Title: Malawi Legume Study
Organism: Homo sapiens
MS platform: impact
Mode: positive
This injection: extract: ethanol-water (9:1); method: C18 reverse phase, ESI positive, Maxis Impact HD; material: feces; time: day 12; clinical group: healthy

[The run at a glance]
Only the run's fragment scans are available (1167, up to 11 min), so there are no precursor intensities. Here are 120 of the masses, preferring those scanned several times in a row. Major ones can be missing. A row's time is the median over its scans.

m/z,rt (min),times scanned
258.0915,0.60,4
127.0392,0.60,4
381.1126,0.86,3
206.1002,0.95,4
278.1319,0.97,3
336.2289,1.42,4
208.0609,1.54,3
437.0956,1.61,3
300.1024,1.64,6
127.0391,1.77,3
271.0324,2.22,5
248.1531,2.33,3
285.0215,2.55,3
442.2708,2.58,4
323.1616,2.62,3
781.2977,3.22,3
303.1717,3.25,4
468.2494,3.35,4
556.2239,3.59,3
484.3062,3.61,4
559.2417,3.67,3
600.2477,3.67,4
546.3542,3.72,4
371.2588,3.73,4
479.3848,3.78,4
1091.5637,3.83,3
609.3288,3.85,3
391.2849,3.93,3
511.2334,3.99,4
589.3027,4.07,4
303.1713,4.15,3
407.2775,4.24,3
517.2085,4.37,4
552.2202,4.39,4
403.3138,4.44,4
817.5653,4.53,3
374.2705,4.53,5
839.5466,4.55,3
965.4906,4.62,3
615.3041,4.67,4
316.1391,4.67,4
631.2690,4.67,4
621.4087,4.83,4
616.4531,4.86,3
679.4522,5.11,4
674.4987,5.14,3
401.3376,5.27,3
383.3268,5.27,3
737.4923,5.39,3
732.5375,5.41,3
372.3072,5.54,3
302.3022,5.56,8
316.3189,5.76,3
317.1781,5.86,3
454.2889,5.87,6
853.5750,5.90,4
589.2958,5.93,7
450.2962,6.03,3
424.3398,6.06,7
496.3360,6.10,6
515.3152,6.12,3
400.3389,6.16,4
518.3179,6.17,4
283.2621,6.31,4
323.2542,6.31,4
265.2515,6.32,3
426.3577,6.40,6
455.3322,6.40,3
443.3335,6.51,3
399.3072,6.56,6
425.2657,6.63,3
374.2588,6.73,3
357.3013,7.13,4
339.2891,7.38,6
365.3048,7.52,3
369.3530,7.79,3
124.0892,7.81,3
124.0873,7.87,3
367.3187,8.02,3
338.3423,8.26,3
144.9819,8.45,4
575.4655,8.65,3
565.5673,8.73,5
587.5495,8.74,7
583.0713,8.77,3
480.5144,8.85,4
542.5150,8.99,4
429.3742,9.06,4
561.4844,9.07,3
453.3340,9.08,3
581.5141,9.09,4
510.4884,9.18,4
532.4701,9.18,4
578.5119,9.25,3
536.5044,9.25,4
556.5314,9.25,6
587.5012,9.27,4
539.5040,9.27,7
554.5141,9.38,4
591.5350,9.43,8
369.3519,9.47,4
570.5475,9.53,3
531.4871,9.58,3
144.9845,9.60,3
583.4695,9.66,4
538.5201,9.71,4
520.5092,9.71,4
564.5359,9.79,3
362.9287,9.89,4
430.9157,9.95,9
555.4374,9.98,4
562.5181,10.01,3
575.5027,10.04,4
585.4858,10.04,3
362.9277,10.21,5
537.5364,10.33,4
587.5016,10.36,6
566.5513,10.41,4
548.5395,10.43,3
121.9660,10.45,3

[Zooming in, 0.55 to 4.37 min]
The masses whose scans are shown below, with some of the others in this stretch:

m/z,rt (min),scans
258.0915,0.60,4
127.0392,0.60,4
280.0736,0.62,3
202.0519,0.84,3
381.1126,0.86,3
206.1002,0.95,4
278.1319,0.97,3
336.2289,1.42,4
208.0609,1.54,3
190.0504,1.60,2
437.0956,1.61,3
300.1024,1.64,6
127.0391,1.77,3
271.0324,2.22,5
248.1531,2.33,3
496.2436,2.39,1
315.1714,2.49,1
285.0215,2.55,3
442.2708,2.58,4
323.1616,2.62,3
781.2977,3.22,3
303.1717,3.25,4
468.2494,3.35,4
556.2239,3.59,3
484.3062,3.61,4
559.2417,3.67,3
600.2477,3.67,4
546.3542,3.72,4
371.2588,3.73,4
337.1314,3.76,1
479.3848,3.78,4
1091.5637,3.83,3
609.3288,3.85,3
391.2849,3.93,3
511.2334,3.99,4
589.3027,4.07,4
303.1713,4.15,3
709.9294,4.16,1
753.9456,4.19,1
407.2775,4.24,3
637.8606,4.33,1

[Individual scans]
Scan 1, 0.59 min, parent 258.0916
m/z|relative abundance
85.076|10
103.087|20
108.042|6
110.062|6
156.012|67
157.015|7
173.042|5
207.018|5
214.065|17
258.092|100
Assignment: Ion C10H16N3O3S+, likely [M+H]+ of C10H15N3O3S; structure open. Confidence 0.94. Class: Benzene and substituted derivatives.
Peak formulas, by exact mass:
258.092: C10H16N3O3S+ (precursor)
214.065: C8H12N3O2S+ (loss of C2H4O)
156.012: C6H6NO2S+
103.087: C4H11N2O+
85.076: C4H9N2+

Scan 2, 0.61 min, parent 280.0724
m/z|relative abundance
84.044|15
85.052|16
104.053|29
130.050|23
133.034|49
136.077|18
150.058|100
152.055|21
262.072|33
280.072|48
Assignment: Comes out with scan 1, and together they fit one molecule, C10H15N3O3S, as [M+H]+ there and [M+Na]+ here. The ion is then C10H15N3NaO3S+.
Peak formulas, by exact mass:
280.072: C10H15N3NaO3S+ (precursor)
150.058: C5H12NO2S+
136.077: C8H10NO+
130.050: C5H8NO3+
104.053: C4H10NS+
84.044: C4H6NO+

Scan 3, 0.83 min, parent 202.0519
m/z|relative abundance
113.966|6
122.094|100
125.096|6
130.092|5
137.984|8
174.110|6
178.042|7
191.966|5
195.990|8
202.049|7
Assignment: [M+Na]+ of C6H13NO3S, probably Cyclamate, O=S(=O)(O)NC1CCCCC1. Confidence 0.86. Class: Organic sulfuric acids and derivatives. A better scan would help confirm this.
Peak formulas, by exact mass:
202.049: C6H13NNaO3S+ (precursor)
122.094: C6H13NNa+ (loss of SO3)
Chance of each structure for C6H13NO3S [M+Na]+:
Cyclamate, O=S(=O)(O)NC1CCCCC1 (0.86)
not listed (0.14)

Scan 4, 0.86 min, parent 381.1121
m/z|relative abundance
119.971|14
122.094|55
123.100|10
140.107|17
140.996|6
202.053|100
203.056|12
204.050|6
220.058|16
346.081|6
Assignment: Appears at about the same time as scan 3, and together they fit one molecule, C6H13NO3S, as [M+Na]+ there and [2M+Na]+ here. That would make the ion C12H26N2NaO6S2+.
Peak formulas, by exact mass:
202.053: C8H12NO3S+
140.107: C8H14NO+
122.094: C6H13NNa+

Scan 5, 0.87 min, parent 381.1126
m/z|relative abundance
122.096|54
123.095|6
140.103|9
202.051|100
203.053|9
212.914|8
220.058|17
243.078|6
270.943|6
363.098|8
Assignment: Elutes with scan 3, and the two masses fit one molecule, C6H13NO3S, as [M+Na]+ there and [2M+Na]+ here. So this ion is probably C12H26N2NaO6S2+.
Peak formulas, by exact mass:
122.096: C8H12N+

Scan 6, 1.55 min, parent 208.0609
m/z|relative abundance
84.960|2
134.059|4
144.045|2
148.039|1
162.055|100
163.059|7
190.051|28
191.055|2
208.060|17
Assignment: Ion C10H10NO4+, likely [M+H]+ of C10H9NO4; structure open. Confidence 0.98.
Peak formulas, by exact mass:
208.060: C10H10NO4+ (precursor)
190.051: C10H8NO3+ (loss of H2O)
162.055: C9H8NO2+ (loss of CH2O2)
Chance of each structure for C10H9NO4 [M+H]+:
2-(6-hydroxy-2-oxo-1,3-dihydroindol-3-yl)acetic acid, O=C(O)CC1C(=O)Nc2cc(O)ccc21 (0.08)
2-(7-hydroxy-2-oxo-1,3-dihydroindol-3-yl)acetic acid, O=C(O)CC1C(=O)Nc2c(O)cccc21 (0.07)
2-(5-hydroxy-2-oxo-1,3-dihydroindol-3-yl)acetic acid, O=C(O)CC1C(=O)Nc2ccc(O)cc21 (in silico) (0.05)
not listed (0.80)

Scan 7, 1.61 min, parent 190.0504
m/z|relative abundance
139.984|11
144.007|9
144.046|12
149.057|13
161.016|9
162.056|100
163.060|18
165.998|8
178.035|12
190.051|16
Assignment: Appears at about the same time as scan 6, and together they fit one molecule, C10H9NO4, as [M+H]+ there and [M+H-H2O]+ here. So this ion is probably C10H8NO3+.
Peak formulas, by exact mass:
190.051: C10H8NO3+ (precursor)
162.056: C9H8NO2+ (loss of CO)
Chance of each structure for C10H7NO3 [M+H]+:
Kynurenic acid, O=C(O)c1cc(=O)c2ccccc2[nH]1 (0.23)
2-hydroxy-3-nitroso-2H-naphthalen-1-one, O=NC1=Cc2ccccc2C(=O)C1O (0.06)
8-hydroxy-2-quinolinecarboxylic acid, O=C(O)c1ccc2cccc(O)c2n1 (0.04)
not listed (0.67)

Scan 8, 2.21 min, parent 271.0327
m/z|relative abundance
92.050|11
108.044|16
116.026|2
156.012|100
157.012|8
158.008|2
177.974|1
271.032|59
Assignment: Putatively sulfamethizole (C9H10N4O2S2, [M+H]+): Cc1nnc(NS(=O)(=O)c2ccc(N)cc2)s1. Belongs to Benzenoids / Benzene and substituted derivatives.
Peak formulas, by exact mass:
271.032: C9H11N4O2S2+ (precursor)
158.008: C6H8NS2+
156.012: C6H6NO2S+ (*S(=O)(=O)c1ccc(N)cc1)
108.044: C6H6NO+
92.050: C6H6N+ (*c1ccc(N)cc1)

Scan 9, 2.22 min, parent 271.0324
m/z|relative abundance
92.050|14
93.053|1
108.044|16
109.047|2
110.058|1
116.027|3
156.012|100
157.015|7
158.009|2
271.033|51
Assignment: Putatively sulfamethizole (C9H10N4O2S2, [M+H]+): Cc1nnc(NS(=O)(=O)c2ccc(N)cc2)s1. Belongs to Benzene and substituted derivatives.
Peak formulas, by exact mass:
271.033: C9H11N4O2S2+ (precursor)
158.009: C6H8NS2+
156.012: C6H6NO2S+ (*S(=O)(=O)c1ccc(N)cc1)
116.027: C3H6N3S+
108.044: C6H6NO+
92.050: C6H6N+ (*c1ccc(N)cc1)

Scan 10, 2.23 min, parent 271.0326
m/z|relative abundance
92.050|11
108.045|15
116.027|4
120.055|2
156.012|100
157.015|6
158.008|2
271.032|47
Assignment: C9H10N4O2S2, seen as [M+H]+. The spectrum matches sulfamethizole, Cc1nnc(NS(=O)(=O)c2ccc(N)cc2)s1 (MSI level 2). Class: Benzenoids / Benzene and substituted derivatives.
Peak formulas, by exact mass:
271.032: C9H11N4O2S2+ (precursor)
158.008: C6H8NS2+
156.012: C6H6NO2S+ (*S(=O)(=O)c1ccc(N)cc1)
116.027: C3H6N3S+
108.045: C6H6NO+
92.050: C6H6N+ (*c1ccc(N)cc1)

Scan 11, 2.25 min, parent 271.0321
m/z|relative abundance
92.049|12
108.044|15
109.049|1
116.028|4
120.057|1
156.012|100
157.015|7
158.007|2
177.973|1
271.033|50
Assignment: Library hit: sulfamethizole; C9H10N4O2S2; [M+H]+; Cc1nnc(NS(=O)(=O)c2ccc(N)cc2)s1. Belongs to Benzenoids > Benzene and substituted derivatives.
Peak formulas, by exact mass:
271.033: C9H11N4O2S2+ (precursor)
156.012: C6H6NO2S+ (*S(=O)(=O)c1ccc(N)cc1)
116.028: C3H6N3S+
108.044: C6H6NO+
92.049: C6H6N+ (*c1ccc(N)cc1)

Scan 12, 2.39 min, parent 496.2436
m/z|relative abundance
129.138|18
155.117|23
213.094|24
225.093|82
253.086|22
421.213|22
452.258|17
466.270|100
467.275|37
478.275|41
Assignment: Precursor loses C2H5NO2 to 421.213. By mass alone: 129.138 C7H17N2+.

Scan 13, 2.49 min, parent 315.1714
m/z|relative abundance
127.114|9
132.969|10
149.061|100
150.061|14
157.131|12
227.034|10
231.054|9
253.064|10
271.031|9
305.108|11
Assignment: Best ion formula, uncertain: C18H23N2O3+.

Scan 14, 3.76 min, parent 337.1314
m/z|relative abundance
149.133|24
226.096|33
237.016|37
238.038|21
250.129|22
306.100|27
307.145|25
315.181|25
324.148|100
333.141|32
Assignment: By mass alone: 149.133 C11H17+.

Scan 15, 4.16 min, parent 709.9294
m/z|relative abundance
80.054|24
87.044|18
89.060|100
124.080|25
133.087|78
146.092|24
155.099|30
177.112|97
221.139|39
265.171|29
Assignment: By mass alone: 89.060 C4H9O2+, 87.044 C4H7O2+. Possible markers: 89.060 (polyethylene glycol unit).

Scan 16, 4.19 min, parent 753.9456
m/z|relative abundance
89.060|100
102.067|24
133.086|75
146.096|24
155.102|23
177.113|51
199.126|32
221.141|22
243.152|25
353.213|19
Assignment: By mass alone: 146.096 C10H12N+, 89.060 C4H9O2+. Possible markers: 89.060 (polyethylene glycol unit).

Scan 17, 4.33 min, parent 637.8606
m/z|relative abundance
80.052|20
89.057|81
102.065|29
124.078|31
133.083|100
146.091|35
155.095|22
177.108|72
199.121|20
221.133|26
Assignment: By mass alone: 102.065 C3H8N3O+.

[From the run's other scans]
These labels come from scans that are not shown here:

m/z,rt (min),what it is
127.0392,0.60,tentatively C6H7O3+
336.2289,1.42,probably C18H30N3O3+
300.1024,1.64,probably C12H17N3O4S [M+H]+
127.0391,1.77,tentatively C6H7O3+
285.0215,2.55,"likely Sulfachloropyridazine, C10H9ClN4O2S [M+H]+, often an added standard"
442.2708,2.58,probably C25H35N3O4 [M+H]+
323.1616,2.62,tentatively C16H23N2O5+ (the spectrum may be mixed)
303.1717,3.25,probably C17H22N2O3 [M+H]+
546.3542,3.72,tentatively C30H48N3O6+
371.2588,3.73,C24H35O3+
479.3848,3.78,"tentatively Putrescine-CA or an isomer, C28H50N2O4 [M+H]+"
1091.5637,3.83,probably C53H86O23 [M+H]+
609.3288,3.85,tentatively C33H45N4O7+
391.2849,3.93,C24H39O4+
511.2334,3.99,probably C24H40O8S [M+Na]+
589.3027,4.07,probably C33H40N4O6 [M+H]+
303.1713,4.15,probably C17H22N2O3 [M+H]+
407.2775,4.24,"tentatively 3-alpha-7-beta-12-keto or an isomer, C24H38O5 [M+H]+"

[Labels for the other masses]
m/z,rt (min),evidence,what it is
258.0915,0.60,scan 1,probably C10H15N3O3S [M+H]+
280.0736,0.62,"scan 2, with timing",probably [M+Na]+ of the molecule that gives 258.0915 (C10H15N3O3S)
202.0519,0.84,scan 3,"likely Cyclamate, C6H13NO3S [M+Na]+"
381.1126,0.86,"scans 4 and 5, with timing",probably [2M+Na]+ of the molecule that gives 202.0519 (likely Cyclamate)
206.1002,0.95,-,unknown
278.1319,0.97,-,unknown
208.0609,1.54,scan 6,probably C10H9NO4 [M+H]+
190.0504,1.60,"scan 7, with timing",probably [M+H-H2O]+ of the molecule that gives 208.0609 (C10H9NO4)
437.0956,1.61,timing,probably [2M+Na]+ of the molecule that gives 208.0609 (C10H9NO4)
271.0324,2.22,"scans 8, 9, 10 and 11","putatively sulfamethizole, C9H10N4O2S2 [M+H]+, often an added standard"
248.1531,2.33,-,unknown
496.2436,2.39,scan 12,unknown
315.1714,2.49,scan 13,tentatively C18H23N2O3+
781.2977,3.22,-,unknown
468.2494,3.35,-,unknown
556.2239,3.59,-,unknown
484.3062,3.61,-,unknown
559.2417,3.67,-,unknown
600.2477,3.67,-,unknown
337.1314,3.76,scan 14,unknown
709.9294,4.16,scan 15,unknown
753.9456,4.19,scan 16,unknown
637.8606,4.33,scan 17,unknown

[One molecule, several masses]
- At 0.60 min, 2 masses probably come from one molecule, C10H15N3O3S: 258.0915 [M+H]+ and 280.0736 [M+Na]+.
- At 0.84 min, 2 masses probably come from one molecule, likely Cyclamate (C6H13NO3S): 202.0519 [M+Na]+ and 381.1126 [2M+Na]+.
- At 1.54 min, 3 masses probably come from one molecule, C10H9NO4: 208.0609 [M+H]+, 190.0504 [M+H-H2O]+ and 437.0956 [2M+Na]+.